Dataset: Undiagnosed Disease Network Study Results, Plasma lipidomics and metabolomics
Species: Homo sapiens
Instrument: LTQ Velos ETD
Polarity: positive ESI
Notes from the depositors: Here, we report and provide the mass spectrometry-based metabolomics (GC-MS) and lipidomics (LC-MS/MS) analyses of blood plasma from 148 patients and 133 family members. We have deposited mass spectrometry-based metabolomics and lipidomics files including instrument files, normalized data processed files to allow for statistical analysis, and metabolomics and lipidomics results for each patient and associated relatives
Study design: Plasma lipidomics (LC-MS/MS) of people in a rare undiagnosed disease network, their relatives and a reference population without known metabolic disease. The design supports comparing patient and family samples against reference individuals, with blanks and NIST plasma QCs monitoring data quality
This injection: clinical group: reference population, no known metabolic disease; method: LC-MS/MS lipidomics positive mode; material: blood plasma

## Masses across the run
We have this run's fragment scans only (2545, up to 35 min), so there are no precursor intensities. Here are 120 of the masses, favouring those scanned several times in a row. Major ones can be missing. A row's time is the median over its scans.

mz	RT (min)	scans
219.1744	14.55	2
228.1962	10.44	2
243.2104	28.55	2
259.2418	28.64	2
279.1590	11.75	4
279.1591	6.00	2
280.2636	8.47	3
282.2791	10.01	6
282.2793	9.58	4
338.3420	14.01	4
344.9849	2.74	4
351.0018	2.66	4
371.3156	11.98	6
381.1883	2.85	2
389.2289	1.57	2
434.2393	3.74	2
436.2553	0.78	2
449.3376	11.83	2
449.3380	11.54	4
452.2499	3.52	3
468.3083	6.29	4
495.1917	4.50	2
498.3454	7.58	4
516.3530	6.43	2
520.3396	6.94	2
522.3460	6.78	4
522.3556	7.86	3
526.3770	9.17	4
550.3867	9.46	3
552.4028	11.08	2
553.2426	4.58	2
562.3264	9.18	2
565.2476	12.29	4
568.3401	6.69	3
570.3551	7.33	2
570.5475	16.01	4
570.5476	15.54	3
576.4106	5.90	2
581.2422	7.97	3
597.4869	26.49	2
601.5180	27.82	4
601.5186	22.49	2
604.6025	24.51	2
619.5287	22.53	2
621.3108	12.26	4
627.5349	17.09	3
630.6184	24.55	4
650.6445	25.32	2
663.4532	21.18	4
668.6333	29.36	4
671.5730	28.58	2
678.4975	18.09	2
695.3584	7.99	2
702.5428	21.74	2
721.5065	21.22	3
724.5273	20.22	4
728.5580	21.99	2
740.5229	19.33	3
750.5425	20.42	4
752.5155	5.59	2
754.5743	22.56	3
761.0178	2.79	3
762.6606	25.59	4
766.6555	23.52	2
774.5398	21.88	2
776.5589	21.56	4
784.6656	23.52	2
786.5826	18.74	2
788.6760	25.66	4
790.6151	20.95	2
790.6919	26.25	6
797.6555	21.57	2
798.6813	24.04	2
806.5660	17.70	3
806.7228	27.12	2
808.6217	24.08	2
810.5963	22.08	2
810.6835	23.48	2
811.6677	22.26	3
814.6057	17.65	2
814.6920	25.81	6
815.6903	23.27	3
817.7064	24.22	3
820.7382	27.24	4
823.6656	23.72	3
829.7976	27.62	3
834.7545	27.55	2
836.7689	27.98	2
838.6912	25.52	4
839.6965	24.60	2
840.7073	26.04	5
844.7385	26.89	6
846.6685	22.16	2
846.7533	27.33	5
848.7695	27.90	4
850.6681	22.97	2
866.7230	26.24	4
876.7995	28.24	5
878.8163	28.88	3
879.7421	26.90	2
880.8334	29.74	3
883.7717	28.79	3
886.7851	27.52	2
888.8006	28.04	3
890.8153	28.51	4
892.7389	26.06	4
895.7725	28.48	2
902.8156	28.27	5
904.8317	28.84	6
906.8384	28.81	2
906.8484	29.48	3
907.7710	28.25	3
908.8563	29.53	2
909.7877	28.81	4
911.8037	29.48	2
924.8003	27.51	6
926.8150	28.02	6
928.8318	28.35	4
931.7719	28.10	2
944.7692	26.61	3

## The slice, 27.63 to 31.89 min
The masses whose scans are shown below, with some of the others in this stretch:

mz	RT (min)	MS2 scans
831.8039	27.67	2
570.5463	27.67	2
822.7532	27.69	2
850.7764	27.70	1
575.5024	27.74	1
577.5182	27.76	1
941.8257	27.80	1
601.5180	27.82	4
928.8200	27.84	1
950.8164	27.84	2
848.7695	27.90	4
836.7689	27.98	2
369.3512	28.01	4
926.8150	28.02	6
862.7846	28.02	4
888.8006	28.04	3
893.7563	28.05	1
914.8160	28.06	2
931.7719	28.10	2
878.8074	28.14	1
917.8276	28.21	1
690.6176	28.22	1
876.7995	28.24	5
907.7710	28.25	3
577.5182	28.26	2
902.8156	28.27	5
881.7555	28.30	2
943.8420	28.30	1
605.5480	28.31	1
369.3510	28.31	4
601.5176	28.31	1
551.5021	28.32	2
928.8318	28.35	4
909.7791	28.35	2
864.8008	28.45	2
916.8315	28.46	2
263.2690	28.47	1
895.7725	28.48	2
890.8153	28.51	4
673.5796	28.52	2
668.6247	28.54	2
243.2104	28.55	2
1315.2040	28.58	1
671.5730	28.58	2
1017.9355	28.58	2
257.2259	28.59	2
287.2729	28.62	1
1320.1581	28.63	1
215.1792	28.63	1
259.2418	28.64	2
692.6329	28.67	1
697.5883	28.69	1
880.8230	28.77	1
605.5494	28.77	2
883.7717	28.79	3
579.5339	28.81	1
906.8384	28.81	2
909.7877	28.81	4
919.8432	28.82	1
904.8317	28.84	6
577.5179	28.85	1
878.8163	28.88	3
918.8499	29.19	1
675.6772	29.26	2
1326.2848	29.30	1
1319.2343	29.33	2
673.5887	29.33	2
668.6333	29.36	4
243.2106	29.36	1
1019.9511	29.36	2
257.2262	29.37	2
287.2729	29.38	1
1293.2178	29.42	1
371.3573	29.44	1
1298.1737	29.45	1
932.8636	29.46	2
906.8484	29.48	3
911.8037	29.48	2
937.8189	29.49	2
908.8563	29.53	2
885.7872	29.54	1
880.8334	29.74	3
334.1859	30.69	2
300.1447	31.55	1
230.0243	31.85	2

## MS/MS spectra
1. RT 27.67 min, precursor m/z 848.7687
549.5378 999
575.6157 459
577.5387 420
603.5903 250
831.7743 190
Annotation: Ion formula probably C53H102NO6+.

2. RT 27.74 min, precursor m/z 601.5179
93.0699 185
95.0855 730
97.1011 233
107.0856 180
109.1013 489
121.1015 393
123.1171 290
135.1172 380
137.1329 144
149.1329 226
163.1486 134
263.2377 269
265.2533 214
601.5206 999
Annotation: Ion C39H69O4+, likely [M+H-H2O]+ of C39H70O5; structure open. Confidence 0.85.
Peak formulas, by exact mass: 93.0699 = C7H9+; 95.0855 = C7H11+; 97.1011 = C7H13+; 107.0856 = C8H11+; 109.1013 = C8H13+; 121.1015 = C9H13+; 123.1171 = C9H15+; 135.1172 = C10H15+; 137.1329 = C10H17+; 149.1329 = C11H17+; 163.1486 = C12H19+; 263.2377 = C18H31O+; 265.2533 = C18H33O+; 601.5206 = C39H69O4+ precursor

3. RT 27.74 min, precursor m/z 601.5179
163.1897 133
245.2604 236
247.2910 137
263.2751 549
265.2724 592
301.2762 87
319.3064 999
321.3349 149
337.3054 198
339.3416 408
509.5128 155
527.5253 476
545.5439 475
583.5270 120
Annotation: Ion formula probably C39H69O4+. This scan alone may not settle the call.

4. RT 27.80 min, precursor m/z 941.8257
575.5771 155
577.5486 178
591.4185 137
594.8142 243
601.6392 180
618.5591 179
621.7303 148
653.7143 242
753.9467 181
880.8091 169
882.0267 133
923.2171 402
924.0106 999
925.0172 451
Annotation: Ion formula probably C59H109N2O6+. This ion alone may not settle the call.

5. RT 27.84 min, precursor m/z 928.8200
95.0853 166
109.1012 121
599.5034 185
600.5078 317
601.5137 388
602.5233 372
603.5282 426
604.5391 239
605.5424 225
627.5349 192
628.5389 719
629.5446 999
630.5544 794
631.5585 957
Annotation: Ion formula C59H108NO6+; adduct and structure open. What was isolated is the M+2 isotope of that ion.

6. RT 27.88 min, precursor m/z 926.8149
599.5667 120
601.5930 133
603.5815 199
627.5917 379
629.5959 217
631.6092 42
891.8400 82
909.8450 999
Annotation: Ion formula C59H108NO6+; adduct and structure open. This scan alone may not settle the call.

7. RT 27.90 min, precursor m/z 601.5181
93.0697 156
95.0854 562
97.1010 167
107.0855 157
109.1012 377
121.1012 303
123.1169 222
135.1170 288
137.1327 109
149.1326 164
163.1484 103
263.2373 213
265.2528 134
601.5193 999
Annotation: Ion formula probably C39H69O4+. Confidence 0.85.
Peak formulas, by exact mass: 93.0697 = C7H9+; 95.0854 = C7H11+; 97.1010 = C7H13+; 107.0855 = C8H11+; 109.1012 = C8H13+; 121.1012 = C9H13+; 123.1169 = C9H15+; 135.1170 = C10H15+; 137.1327 = C10H17+; 149.1326 = C11H17+; 163.1484 = C12H19+; 263.2373 = C18H31O+; 265.2528 = C18H33O+; 601.5193 = C39H69O4+ precursor

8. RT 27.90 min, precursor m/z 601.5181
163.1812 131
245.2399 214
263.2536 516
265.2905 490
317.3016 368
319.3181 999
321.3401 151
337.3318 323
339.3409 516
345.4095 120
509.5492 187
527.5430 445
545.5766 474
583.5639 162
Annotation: Ion formula probably C39H69O4+.

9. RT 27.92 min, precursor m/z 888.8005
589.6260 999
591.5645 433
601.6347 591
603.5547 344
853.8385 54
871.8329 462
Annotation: Ion formula probably C56H106NO6+.

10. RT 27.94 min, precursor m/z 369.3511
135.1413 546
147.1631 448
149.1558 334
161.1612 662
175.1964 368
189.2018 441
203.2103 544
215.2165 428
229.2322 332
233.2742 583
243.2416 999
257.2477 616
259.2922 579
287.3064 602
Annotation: Ion formula probably C27H45+. This scan alone may not settle the call. Some main peaks are unassigned, so the spectrum may be mixed.

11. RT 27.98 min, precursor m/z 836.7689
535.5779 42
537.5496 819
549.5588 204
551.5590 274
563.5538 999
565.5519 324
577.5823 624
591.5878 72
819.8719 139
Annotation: Ion formula probably C52H102NO6+. This scan alone may not settle the call.

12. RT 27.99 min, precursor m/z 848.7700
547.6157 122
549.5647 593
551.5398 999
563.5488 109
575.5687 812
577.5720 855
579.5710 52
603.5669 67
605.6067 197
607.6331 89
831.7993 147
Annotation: Ion formula C53H102NO6+; adduct and structure open. This scan alone may not settle the call.

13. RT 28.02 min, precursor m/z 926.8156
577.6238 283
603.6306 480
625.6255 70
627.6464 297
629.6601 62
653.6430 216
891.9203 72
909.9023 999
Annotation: Ion formula probably C59H108NO6+.

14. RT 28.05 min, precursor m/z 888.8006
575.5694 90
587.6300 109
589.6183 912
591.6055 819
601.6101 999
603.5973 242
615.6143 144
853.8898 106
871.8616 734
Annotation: Ion formula probably C56H106NO6+.

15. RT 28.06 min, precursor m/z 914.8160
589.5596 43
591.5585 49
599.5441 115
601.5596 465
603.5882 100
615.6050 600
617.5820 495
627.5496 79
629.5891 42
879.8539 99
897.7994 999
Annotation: Ion formula probably C58H108NO6+.

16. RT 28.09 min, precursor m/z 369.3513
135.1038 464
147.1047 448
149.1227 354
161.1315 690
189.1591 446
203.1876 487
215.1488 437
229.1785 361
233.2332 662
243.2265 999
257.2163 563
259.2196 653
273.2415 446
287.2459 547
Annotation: Ion formula probably C27H45+. This scan alone may not settle the call. Some main peaks are unassigned, so the spectrum may be mixed.

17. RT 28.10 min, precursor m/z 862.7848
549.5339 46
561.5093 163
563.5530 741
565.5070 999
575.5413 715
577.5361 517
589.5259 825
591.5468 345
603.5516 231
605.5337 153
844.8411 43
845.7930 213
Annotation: Ion formula probably C54H104NO6+. Confidence 0.89.
Peak formulas, by exact mass: 561.5093 = C33H69O6+; 575.5413 = C38H71O3+

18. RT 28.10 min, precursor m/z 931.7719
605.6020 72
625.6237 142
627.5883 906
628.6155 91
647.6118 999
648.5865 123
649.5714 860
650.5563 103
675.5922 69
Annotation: Ion C59H104NaO6+, likely [M+Na]+ of C59H104O6; structure open. This scan alone may not settle the call. Confidence 0.89.
Peak formulas, by exact mass: 625.6237 = C42H82NaO+; 627.5883 = C46H75+; 648.5865 = C45H76O2+•

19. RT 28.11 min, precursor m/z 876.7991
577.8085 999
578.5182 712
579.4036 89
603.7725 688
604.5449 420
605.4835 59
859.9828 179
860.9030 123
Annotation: Ion formula probably C55H106NO6+.

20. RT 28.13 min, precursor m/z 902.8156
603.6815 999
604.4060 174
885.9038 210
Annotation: Ion C57H108NO6+, likely [M+NH4]+ of C57H104O6; structure open. Confidence 0.78.
Peak formulas, by exact mass: 603.6815 = C43H87+

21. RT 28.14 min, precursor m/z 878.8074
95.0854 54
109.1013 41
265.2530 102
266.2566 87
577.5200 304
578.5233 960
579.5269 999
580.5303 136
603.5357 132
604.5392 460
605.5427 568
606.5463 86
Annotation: Ion formula C55H106NO6+; adduct and structure open. What was isolated is the M+2 isotope of that ion.

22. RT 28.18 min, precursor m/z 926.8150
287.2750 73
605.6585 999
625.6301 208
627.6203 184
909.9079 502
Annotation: Ion C59H108NO6+, likely [M+NH4]+ of C59H104O6; structure open. Confidence 0.81.
Peak formulas, by exact mass: 605.6585 = C42H85O+; 625.6301 = C44H81O+

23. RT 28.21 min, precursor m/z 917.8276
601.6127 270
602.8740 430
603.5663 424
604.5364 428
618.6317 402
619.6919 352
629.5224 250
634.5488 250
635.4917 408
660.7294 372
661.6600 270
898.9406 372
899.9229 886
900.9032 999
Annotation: Ion formula probably C57H109N2O6+. This ion alone may not settle the call.

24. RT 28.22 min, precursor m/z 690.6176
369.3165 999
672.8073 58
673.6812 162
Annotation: A weak lead: CE 20:4, C47H76O2, [M+NH4]+. This scan alone may not settle the call. Confidence 0.61.
Peak formulas, by exact mass: 369.3165 = C26H41O+

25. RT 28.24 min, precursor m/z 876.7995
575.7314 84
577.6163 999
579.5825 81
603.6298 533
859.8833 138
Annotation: Ion formula C55H106NO6+; adduct and structure open. This scan alone may not settle the call. Confidence 0.90.

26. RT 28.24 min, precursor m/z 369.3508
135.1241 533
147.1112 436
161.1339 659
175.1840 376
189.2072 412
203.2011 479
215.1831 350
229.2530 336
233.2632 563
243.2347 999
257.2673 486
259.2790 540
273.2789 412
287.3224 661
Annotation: Ion formula C27H45+; adduct and structure open. This scan alone may not settle the call. Some main peaks are unassigned, so the spectrum may be mixed.

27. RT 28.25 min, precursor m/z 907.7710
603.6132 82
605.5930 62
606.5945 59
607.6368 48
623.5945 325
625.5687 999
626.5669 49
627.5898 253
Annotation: Comes out with scan 20, and the two masses fit one molecule, C57H104O6, as [M+NH4]+ there and [M+Na]+ here. The ion is then C57H104NaO6+.

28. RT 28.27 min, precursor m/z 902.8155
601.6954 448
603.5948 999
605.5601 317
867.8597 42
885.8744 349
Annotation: Ion formula probably C57H108NO6+.

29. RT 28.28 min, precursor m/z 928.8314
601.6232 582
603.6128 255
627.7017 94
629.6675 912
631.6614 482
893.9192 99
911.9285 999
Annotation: Ion formula probably C59H110NO6+. This scan alone may not settle the call.

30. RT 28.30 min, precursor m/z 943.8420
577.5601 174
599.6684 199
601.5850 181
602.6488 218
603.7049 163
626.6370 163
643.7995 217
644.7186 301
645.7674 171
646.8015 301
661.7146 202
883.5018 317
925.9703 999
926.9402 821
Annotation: Ion formula probably C59H111N2O6+. This ion alone may not settle the call.

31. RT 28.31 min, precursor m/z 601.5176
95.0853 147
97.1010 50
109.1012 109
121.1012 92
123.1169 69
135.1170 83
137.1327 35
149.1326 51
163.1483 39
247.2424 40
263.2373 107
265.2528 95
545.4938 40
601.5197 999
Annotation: Ion C39H69O4+, likely [M+H-H2O]+ of C39H70O5; structure open. Confidence 0.90.
Peak formulas, by exact mass: 95.0853 = C7H11+; 97.1010 = C7H13+; 109.1012 = C8H13+; 121.1012 = C9H13+; 123.1169 = C9H15+; 135.1170 = C10H15+; 137.1327 = C10H17+; 149.1326 = C11H17+; 163.1483 = C12H19+; 247.2424 = C18H31+; 263.2373 = C18H31O+; 265.2528 = C18H33O+; 545.4938 = C36H65O3+ (loss of C3H4O); 601.5197 = C39H69O4+ precursor

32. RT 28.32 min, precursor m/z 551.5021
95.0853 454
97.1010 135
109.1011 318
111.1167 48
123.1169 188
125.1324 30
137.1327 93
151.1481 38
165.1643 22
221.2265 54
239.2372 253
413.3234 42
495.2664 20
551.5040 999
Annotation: Ion formula C35H67O4+; adduct and structure open. Confidence 1.00.
Peak formulas, by exact mass: 95.0853 = C7H11+; 97.1010 = C7H13+; 109.1011 = C8H13+; 111.1167 = C8H15+; 123.1169 = C9H15+; 125.1324 = C9H17+; 137.1327 = C10H17+; 151.1481 = C11H19+; 165.1643 = C12H21+; 221.2265 = C16H29+; 239.2372 = C16H31O+; 551.5040 = C35H67O4+ precursor

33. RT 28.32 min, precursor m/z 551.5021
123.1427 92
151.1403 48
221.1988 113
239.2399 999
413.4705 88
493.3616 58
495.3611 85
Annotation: Ion formula C35H67O4+; adduct and structure open. This scan alone may not settle the call.

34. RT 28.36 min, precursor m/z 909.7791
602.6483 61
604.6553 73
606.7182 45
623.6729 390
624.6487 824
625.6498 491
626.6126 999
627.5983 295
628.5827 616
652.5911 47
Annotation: Ion formula C57H104NaO6+; adduct and structure open. What was isolated is the M+2 isotope of that ion.

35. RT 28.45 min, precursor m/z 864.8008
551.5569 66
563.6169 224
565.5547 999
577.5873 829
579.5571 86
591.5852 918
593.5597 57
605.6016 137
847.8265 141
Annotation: Ion formula probably C54H106NO6+. This scan alone may not settle the call.

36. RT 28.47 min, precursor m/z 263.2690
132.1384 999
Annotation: Ion formula probably C14H35N2O2+. Confidence 0.74.
Peak formulas, by exact mass: 132.1384 = C7H18NO+

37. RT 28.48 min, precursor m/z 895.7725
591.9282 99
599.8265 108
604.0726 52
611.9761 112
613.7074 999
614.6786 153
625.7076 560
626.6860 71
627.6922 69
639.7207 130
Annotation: Ion formula C56H104NaO6+; adduct and structure open. This scan alone may not settle the call.

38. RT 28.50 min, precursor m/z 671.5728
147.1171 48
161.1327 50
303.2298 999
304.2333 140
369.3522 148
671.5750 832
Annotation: A weak lead: CE 18:2, C45H76O2, [M+Na]+. Confidence 0.57.
Peak formulas, by exact mass: 147.1171 = C11H15+; 161.1327 = C12H17+; 303.2298 = C18H32NaO2+; 369.3522 = C27H45+; 671.5750 = C45H76NaO2+ precursor

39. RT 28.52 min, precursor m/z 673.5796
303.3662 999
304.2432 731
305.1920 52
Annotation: Ion formula C45H76NaO2+; adduct and structure open. What was isolated is the M+2 isotope of that ion.

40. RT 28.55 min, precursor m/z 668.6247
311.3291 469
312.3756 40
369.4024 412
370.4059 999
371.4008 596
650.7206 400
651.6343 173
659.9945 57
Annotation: Ion formula probably C45H80NO2+. What was isolated is the M+2 isotope of that ion.

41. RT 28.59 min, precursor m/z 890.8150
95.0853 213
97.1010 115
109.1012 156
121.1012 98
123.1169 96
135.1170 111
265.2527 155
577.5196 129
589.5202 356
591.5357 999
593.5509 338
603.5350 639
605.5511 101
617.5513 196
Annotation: Lipid: TG 53:2 (C56H104O6, [M+NH4]+). Sum composition; the individual chains are not resolved.
Peak formulas, by exact mass: 95.0853 = C7H11+; 97.1010 = C7H13+; 109.1012 = C8H13+; 121.1012 = C9H13+; 123.1169 = C9H15+; 135.1170 = C10H15+; 265.2527 = C18H33O+; 577.5196 = C37H69O4+; 589.5202 = C38H69O4+; 591.5357 = C38H71O4+; 593.5509 = C38H73O4+; 603.5350 = C39H71O4+; 605.5511 = C39H73O4+; 617.5513 = C40H73O4+

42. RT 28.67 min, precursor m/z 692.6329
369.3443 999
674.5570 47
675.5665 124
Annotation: Ion formula C47H82NO2+; adduct and structure open. This ion alone may not settle the call. Some main peaks are unassigned, so the spectrum may be mixed.

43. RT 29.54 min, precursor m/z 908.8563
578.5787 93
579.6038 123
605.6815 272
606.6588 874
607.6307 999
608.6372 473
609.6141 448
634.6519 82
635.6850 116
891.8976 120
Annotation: Ion formula C57H112NO6+; adduct and structure open. What was isolated is the M+2 isotope of that ion.

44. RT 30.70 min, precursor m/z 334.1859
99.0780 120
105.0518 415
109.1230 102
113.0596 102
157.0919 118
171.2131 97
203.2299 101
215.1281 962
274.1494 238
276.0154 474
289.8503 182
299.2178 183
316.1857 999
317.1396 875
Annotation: By mass alone: 113.0596 C6H9O2+. No confident formula. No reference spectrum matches.

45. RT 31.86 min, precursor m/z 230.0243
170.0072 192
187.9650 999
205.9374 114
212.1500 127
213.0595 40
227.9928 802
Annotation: Likely inorganic or metal-containing ion. This scan alone may not settle the call. Confidence 0.78.

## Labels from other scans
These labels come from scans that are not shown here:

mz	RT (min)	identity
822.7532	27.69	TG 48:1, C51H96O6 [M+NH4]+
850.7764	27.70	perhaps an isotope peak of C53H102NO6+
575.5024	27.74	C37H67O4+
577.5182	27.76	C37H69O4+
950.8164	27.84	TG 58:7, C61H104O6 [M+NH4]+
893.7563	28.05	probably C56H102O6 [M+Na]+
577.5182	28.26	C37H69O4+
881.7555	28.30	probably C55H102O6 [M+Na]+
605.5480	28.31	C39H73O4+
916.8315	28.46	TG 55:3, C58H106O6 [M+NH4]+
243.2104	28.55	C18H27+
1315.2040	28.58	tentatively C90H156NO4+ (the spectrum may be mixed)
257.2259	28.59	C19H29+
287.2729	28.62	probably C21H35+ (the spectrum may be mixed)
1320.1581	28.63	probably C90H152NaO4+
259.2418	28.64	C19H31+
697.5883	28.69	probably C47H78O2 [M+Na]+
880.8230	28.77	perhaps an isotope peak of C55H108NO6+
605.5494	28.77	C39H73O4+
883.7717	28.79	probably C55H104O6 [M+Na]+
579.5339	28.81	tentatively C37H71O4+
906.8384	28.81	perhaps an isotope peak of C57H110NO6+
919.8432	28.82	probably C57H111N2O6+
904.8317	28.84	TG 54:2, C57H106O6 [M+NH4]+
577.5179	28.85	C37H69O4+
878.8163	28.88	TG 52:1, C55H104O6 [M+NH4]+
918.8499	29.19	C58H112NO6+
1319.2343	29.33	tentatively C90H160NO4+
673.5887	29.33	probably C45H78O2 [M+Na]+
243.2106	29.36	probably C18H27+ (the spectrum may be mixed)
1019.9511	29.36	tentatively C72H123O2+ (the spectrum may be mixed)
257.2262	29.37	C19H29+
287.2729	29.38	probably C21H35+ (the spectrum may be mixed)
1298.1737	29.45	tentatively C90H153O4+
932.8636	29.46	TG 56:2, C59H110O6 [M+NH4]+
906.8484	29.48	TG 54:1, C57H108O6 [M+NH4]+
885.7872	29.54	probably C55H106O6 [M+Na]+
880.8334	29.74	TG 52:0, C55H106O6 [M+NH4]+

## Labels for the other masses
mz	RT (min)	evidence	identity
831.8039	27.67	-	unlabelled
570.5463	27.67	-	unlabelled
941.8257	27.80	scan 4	tentatively C59H109N2O6+
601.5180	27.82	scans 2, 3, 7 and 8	probably C39H70O5 [M+H-H2O]+
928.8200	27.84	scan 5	perhaps an isotope peak of C59H108NO6+
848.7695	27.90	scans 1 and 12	tentatively C53H102NO6+
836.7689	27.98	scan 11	tentatively C52H102NO6+
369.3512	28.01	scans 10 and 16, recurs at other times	tentatively C27H45+ (the spectrum may be mixed) (perhaps background, or a peak's tail)
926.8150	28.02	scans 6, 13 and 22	probably C59H104O6 [M+NH4]+
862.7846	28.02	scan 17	tentatively C54H104NO6+
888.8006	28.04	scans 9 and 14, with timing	probably [M+NH4]+ of the molecule that gives 893.7563 (C56H102O6)
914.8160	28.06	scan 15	tentatively C58H108NO6+
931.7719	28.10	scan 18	probably C59H104O6 [M+Na]+
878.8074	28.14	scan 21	perhaps an isotope peak of C55H106NO6+
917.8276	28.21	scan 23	tentatively C57H109N2O6+
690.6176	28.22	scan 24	tentatively CE 20:4, C47H76O2 [M+NH4]+
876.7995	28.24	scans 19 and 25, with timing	probably [M+NH4]+ of the molecule that gives 881.7555 (C55H102O6)
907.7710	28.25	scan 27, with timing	probably [M+Na]+ of the molecule that gives 902.8156 (C57H104O6)
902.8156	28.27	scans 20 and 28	probably C57H104O6 [M+NH4]+
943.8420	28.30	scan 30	tentatively C59H111N2O6+
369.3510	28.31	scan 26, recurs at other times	probably C27H45+ (the spectrum may be mixed) (perhaps background, or a peak's tail)
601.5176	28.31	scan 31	probably C39H70O5 [M+H-H2O]+
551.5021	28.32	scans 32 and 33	C35H67O4+
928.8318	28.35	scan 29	tentatively C59H110NO6+
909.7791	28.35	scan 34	perhaps an isotope peak of C57H104NaO6+
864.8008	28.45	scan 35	tentatively C54H106NO6+
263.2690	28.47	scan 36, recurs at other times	tentatively C14H35N2O2+ (perhaps background, or a peak's tail)
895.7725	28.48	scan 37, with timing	probably [M+Na]+ of the molecule that gives 890.8153 (TG 53:2)
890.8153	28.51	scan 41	TG 53:2, C56H104O6 [M+NH4]+
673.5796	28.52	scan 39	perhaps an isotope peak of C45H76NaO2+
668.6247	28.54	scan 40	perhaps an isotope peak of C45H80NO2+
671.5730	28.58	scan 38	tentatively CE 18:2, C45H76O2 [M+Na]+
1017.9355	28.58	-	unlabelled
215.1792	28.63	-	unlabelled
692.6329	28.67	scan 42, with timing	probably [M+NH4]+ of the molecule that gives 697.5883 (C47H78O2)
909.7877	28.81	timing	probably [M+Na]+ of the molecule that gives 904.8317 (TG 54:2)
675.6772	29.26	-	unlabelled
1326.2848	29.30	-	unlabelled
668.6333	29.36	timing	probably [M+NH4]+ of the molecule that gives 673.5887 (C45H78O2)
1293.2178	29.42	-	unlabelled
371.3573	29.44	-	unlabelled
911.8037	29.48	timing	probably [M+Na]+ of the molecule that gives 906.8484 (TG 54:1)
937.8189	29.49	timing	probably [M+Na]+ of the molecule that gives 932.8636 (TG 56:2)
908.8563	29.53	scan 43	perhaps an isotope peak of C57H112NO6+
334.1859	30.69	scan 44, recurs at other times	unlabelled (perhaps background, or a peak's tail)
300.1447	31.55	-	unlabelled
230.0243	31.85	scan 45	probably an inorganic or metal-containing ion

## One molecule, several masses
- At 28.05 min, 2 masses probably come from one molecule, C56H102O6: 893.7563 [M+Na]+ and 888.8006 [M+NH4]+.
- At 28.27 min, 2 masses probably come from one molecule, C57H104O6: 902.8156 [M+NH4]+ and 907.7710 [M+Na]+.
- At 28.30 min, 2 masses probably come from one molecule, C55H102O6: 881.7555 [M+Na]+ and 876.7995 [M+NH4]+.
- At 28.51 min, 2 masses probably come from one molecule, TG 53:2 (C56H104O6): 890.8153 [M+NH4]+ and 895.7725 [M+Na]+.
- At 28.69 min, 2 masses probably come from one molecule, C47H78O2: 697.5883 [M+Na]+ and 692.6329 [M+NH4]+.
- At 28.84 min, 2 masses probably come from one molecule, TG 54:2 (C57H106O6): 904.8317 [M+NH4]+ and 909.7877 [M+Na]+.
- At 29.33 min, 2 masses probably come from one molecule, C45H78O2: 673.5887 [M+Na]+ and 668.6333 [M+NH4]+.
- At 29.46 min, 2 masses probably come from one molecule, TG 56:2 (C59H110O6): 932.8636 [M+NH4]+ and 937.8189 [M+Na]+.
- At 29.48 min, 2 masses probably come from one molecule, TG 54:1 (C57H108O6): 906.8484 [M+NH4]+ and 911.8037 [M+Na]+.